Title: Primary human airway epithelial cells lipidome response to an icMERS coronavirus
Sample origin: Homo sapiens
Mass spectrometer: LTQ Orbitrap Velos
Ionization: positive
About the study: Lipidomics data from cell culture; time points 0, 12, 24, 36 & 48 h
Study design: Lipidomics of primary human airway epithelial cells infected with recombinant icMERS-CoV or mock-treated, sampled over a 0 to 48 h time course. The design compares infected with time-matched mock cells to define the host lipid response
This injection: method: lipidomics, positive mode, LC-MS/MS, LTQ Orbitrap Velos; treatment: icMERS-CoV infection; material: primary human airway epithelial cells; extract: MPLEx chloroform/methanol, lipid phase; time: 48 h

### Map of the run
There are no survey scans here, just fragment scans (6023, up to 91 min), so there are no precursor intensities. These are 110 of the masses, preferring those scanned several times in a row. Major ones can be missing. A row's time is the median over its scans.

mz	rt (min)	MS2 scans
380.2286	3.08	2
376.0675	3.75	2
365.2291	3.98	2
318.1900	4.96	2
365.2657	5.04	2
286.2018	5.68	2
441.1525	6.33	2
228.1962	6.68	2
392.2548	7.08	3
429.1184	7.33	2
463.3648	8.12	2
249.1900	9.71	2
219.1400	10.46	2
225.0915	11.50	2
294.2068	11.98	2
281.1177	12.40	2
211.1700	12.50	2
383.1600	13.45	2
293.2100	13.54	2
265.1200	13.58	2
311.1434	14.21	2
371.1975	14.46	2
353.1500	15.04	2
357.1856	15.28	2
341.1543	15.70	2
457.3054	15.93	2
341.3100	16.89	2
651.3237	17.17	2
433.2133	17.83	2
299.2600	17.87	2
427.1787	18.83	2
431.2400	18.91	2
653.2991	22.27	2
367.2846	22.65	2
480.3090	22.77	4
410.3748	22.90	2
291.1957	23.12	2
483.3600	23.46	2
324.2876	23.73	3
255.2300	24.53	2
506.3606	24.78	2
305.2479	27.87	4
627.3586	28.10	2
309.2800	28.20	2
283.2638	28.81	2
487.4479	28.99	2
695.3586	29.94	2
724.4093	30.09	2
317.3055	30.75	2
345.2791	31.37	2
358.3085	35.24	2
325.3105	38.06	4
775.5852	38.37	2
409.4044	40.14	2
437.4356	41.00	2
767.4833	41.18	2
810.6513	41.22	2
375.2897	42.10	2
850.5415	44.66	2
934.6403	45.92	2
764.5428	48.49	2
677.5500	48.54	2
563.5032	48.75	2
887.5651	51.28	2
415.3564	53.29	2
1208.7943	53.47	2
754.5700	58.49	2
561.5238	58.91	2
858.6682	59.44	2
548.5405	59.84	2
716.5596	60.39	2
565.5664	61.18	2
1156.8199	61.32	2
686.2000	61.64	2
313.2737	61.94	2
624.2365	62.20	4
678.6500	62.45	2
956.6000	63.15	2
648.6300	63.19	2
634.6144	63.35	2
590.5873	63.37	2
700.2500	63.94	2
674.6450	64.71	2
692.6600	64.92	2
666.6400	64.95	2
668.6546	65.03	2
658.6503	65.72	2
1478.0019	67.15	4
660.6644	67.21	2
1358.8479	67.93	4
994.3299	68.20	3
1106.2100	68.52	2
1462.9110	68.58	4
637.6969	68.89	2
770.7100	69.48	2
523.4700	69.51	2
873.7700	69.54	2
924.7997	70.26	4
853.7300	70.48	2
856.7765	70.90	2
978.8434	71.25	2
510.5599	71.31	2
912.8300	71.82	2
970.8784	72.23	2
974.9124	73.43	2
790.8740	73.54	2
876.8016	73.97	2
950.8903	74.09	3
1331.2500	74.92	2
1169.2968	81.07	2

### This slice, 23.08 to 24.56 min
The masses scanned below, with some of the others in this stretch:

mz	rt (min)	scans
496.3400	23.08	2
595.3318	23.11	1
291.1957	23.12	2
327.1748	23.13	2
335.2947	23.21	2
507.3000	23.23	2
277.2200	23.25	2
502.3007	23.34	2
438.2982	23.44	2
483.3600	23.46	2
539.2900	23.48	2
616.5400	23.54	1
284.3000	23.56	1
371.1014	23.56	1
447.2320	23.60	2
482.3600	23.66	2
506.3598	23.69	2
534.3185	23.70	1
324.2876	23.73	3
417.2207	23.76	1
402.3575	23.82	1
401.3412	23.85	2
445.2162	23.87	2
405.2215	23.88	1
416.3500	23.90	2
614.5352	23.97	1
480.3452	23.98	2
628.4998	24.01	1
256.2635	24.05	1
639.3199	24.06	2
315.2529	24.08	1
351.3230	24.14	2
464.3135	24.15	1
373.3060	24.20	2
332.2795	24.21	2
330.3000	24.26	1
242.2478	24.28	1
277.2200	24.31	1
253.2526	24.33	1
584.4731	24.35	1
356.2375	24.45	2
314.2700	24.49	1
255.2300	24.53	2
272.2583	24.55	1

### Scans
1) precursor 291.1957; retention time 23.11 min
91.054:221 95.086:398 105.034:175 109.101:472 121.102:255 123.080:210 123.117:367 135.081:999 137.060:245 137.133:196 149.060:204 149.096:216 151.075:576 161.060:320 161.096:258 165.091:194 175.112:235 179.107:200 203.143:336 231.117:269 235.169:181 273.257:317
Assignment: C18H27O3+; most likely C18H26O3 as [M+H]+. No structure assigned. Confidence 0.84.
Assigned peaks:
235.169 C15H23O2+ (C3H4O lost)
203.143 C14H19O+ (C4H8O2 lost)
179.107 C11H15O2+
175.112 C12H15O+
165.091 C10H13O2+
161.096 C11H13O+
161.060 C10H9O2+
151.075 C9H11O2+
149.096 C10H13O+
149.060 C9H9O2+
137.133 C10H17+
137.060 C8H9O2+
135.081 C9H11O+
123.117 C9H15+
123.080 C8H11O+
121.102 C9H13+
109.101 C8H13+
105.034 C7H5O+
95.086 C7H11+
91.054 C7H7+

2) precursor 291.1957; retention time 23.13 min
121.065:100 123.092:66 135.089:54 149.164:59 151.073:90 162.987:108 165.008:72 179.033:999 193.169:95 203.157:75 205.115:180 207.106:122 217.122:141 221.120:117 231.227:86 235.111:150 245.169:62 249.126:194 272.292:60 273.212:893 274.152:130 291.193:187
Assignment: Ion formula C18H27O3+; adduct and structure open. This scan alone may not settle the call. Some main peaks are unassigned, so the spectrum may be mixed.

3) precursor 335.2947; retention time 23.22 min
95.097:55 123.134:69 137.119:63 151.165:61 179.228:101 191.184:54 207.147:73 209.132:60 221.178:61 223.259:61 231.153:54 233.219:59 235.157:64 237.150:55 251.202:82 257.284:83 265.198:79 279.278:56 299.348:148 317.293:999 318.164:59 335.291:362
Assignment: Ion formula C22H39O2+; adduct and structure open. This scan alone may not settle the call. Some main peaks are unassigned, so the spectrum may be mixed.

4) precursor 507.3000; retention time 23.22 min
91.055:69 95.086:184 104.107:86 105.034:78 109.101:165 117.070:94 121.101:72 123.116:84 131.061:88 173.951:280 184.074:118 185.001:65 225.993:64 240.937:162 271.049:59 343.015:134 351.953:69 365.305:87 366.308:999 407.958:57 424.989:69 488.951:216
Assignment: Small ions: 131.061 C8H7N2+, 121.101 C9H13+, 117.070 C9H9+, 109.101 C8H13+, 104.107 C5H14NO+, 95.086 C7H11+, 91.055 C7H7+.

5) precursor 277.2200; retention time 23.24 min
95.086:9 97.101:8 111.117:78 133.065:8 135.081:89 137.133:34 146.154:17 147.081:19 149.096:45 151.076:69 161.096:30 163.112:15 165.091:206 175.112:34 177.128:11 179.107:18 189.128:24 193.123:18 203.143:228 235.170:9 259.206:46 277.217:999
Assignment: Unknown.

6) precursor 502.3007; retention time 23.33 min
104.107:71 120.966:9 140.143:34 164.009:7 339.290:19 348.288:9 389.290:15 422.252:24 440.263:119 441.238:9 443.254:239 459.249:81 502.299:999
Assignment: Tentative formulas, best first: C25H44NO9+ 0.67. Under C25H44NO9+: peaks explained: 440.263 C23H38NO7+, 389.290 C21H41O6+, 339.290 C21H39O3+.

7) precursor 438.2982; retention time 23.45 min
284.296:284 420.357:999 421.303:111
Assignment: Ion formula C21H45NO6P+; adduct and structure open. This scan alone may not settle the call. Some main peaks are unassigned, so the spectrum may be mixed.

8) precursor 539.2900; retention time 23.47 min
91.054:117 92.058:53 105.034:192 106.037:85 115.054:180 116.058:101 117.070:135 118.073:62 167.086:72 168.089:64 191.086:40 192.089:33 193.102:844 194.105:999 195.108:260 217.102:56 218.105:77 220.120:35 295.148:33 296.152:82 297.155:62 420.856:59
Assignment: Small ions: 117.070 C9H9+, 115.054 C9H7+, 91.054 C7H7+.

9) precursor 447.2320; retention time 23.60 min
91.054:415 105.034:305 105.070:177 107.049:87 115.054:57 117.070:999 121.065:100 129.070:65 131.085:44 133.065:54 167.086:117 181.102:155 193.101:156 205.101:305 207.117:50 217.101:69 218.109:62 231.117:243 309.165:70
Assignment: Tentative formulas, best first: C32H31O2+ 0.70. Under C32H31O2+: assigned product ions: 309.165 C24H21+, 231.117 C18H15+, 217.101 C17H13+, 207.117 C16H15+, 205.101 C16H13+, 193.101 C15H13+, 181.102 C14H13+, 167.086 C13H11+, 133.065 C9H9O+, 131.085 C10H11+, 129.070 C10H9+, 121.065 C8H9O+, 117.070 C9H9+, 115.054 C9H7+, 107.049 C7H7O+, 105.070 C8H9+, 105.034 C7H5O+, 91.054 C7H7+.

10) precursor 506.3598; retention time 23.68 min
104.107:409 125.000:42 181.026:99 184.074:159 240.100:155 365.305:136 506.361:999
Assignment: C26H53NO6P+; most likely C26H52NO6P as [M+H]+. No structure assigned. Confidence 0.98. Likely class: Glycerophospholipids.
Assigned peaks:
506.361 C26H53NO6P+ (precursor)
365.305 C23H41O3+
240.100 C8H19NO5P+
184.074 C5H15NO4P+
181.026 C5H10O5P+
125.000 C2H6O4P+
104.107 C5H14NO+

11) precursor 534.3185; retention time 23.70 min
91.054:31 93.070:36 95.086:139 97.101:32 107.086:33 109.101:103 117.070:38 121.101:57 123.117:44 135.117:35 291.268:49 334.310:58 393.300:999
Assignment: Ion formula C26H49NO8P+; adduct and structure open. Confidence 1.00.
Assigned peaks:
393.300 C24H41O4+
334.310 C22H40NO+
291.268 C20H35O+
123.117 C9H15+
121.101 C9H13+
109.101 C8H13+
95.086 C7H11+

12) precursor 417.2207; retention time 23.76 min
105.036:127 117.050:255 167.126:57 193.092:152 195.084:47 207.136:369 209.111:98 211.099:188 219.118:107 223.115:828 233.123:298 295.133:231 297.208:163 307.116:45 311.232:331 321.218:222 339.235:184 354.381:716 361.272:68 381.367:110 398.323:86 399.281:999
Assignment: Ion formula probably C23H33N2O3S+.

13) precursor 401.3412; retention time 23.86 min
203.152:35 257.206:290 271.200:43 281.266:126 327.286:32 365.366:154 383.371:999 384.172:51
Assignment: Ion formula C27H45O2+; adduct and structure open. This scan alone may not settle the call. Some main peaks are unassigned, so the spectrum may be mixed.

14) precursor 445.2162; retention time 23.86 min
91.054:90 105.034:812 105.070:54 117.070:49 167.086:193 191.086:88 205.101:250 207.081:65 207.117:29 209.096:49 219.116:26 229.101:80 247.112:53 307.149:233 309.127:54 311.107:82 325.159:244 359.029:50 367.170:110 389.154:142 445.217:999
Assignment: Neutral losses: C4H8 to 389.154, C6H6 to 367.170. Tentative formulas, best first: C32H29O2+ 0.71. Under C32H29O2+: fragments: 389.154 C28H21O2+, 367.170 C26H23O2+, 325.159 C24H21O+, 311.107 C22H15O2+, 309.127 C23H17O+, 307.149 C24H19+, 247.112 C18H15O+, 229.101 C18H13+, 209.096 C15H13O+, 207.081 C15H11O+, 205.101 C16H13+, 191.086 C15H11+, 167.086 C13H11+, 117.070 C9H9+, 105.070 C8H9+, 105.034 C7H5O+, 91.054 C7H7+.

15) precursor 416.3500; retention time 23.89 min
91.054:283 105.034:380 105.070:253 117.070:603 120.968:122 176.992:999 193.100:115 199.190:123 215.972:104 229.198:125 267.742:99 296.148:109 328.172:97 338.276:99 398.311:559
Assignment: Small ions: 117.070 C9H9+, 105.070 C8H9+, 91.054 C7H7+.

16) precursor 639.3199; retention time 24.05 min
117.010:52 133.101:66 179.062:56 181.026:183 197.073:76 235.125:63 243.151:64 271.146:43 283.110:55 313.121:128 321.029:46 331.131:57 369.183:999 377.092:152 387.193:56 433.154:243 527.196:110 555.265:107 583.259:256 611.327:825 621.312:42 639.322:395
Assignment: Neutral losses: CO to 611.327, C4H8 to 583.259. Small ions: 133.101 C10H13+.

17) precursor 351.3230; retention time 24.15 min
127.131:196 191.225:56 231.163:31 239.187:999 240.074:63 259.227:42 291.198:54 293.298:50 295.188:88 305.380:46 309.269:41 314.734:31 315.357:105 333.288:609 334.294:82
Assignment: Ion formula probably C19H39N6+. This scan alone may not settle the call.

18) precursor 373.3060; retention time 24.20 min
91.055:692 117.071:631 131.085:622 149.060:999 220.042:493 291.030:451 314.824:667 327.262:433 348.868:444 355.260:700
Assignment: Ion formula probably C20H41N2O4+. This scan alone may not settle the call.

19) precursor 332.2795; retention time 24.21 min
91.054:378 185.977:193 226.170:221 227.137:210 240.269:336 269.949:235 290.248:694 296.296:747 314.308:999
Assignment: Ion formula probably C18H38NO4+. This scan alone may not settle the call.

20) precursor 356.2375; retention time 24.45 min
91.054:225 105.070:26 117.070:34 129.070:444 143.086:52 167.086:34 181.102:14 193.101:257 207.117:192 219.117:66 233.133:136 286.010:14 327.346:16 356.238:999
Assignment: Ion formula C26H30N+; adduct and structure open. Confidence 0.99.
Assigned peaks:
356.238 C26H30N+ (precursor)
233.133 C18H17+
219.117 C17H15+
207.117 C16H15+
193.101 C15H13+
167.086 C13H11+
143.086 C11H11+
129.070 C10H9+
117.070 C9H9+
105.070 C8H9+
91.054 C7H7+

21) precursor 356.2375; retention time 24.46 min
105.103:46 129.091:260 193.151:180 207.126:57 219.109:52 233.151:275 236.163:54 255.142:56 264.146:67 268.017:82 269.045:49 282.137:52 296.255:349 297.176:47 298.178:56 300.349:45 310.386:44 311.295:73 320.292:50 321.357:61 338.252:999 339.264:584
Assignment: Ion formula C26H30N+; adduct and structure open. This scan alone may not settle the call.

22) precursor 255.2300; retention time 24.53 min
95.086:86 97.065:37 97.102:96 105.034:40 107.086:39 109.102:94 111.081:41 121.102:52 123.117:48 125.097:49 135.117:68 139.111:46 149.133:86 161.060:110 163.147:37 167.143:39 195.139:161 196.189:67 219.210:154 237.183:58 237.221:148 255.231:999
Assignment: Ion formula probably C16H31O2+. Confidence 0.73.
Assigned peaks:
255.231 C16H31O2+ (precursor)
237.221 C16H29O+ (H2O lost)
219.210 C16H27+ (2 H2O lost)
167.143 C11H19O+ (C5H12O lost)
135.117 C10H15+
125.097 C8H13O+
123.117 C9H15+
121.102 C9H13+
111.081 C7H11O+
109.102 C8H13+
107.086 C8H11+
97.102 C7H13+
97.065 C6H9O+
95.086 C7H11+

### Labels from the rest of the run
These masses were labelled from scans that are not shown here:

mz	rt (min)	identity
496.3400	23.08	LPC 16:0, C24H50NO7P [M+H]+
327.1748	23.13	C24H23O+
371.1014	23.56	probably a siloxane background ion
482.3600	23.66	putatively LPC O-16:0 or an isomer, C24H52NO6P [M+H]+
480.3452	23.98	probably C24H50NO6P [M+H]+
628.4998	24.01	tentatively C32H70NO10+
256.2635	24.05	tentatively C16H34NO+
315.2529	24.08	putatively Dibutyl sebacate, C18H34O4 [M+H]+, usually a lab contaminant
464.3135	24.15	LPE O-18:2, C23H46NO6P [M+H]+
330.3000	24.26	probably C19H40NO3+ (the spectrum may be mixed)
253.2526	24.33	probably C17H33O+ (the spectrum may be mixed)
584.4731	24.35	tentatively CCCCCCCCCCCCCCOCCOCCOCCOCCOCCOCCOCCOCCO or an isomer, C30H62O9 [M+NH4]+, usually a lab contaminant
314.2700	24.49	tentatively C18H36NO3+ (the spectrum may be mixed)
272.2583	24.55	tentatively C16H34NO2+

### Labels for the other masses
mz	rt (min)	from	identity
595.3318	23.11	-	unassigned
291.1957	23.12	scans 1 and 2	probably C18H26O3 [M+H]+
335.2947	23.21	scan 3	probably C22H39O2+ (the spectrum may be mixed)
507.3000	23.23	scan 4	unassigned
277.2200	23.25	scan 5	unassigned
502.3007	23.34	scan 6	unassigned
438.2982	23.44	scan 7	probably C21H45NO6P+ (the spectrum may be mixed)
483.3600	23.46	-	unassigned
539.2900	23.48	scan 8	unassigned
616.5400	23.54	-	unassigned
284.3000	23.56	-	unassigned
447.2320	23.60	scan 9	unassigned
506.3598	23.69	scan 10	probably C26H52NO6P [M+H]+
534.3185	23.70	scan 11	C26H49NO8P+
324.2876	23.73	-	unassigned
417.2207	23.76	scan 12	tentatively C23H33N2O3S+
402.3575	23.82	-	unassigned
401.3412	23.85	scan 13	probably C27H45O2+ (the spectrum may be mixed)
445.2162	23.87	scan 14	unassigned
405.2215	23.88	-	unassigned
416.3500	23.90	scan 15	unassigned
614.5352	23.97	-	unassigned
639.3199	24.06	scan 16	unassigned
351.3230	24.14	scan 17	tentatively C19H39N6+
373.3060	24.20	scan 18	tentatively C20H41N2O4+
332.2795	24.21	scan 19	tentatively C18H38NO4+
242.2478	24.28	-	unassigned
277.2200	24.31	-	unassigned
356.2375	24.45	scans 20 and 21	C26H30N+
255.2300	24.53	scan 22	tentatively C16H31O2+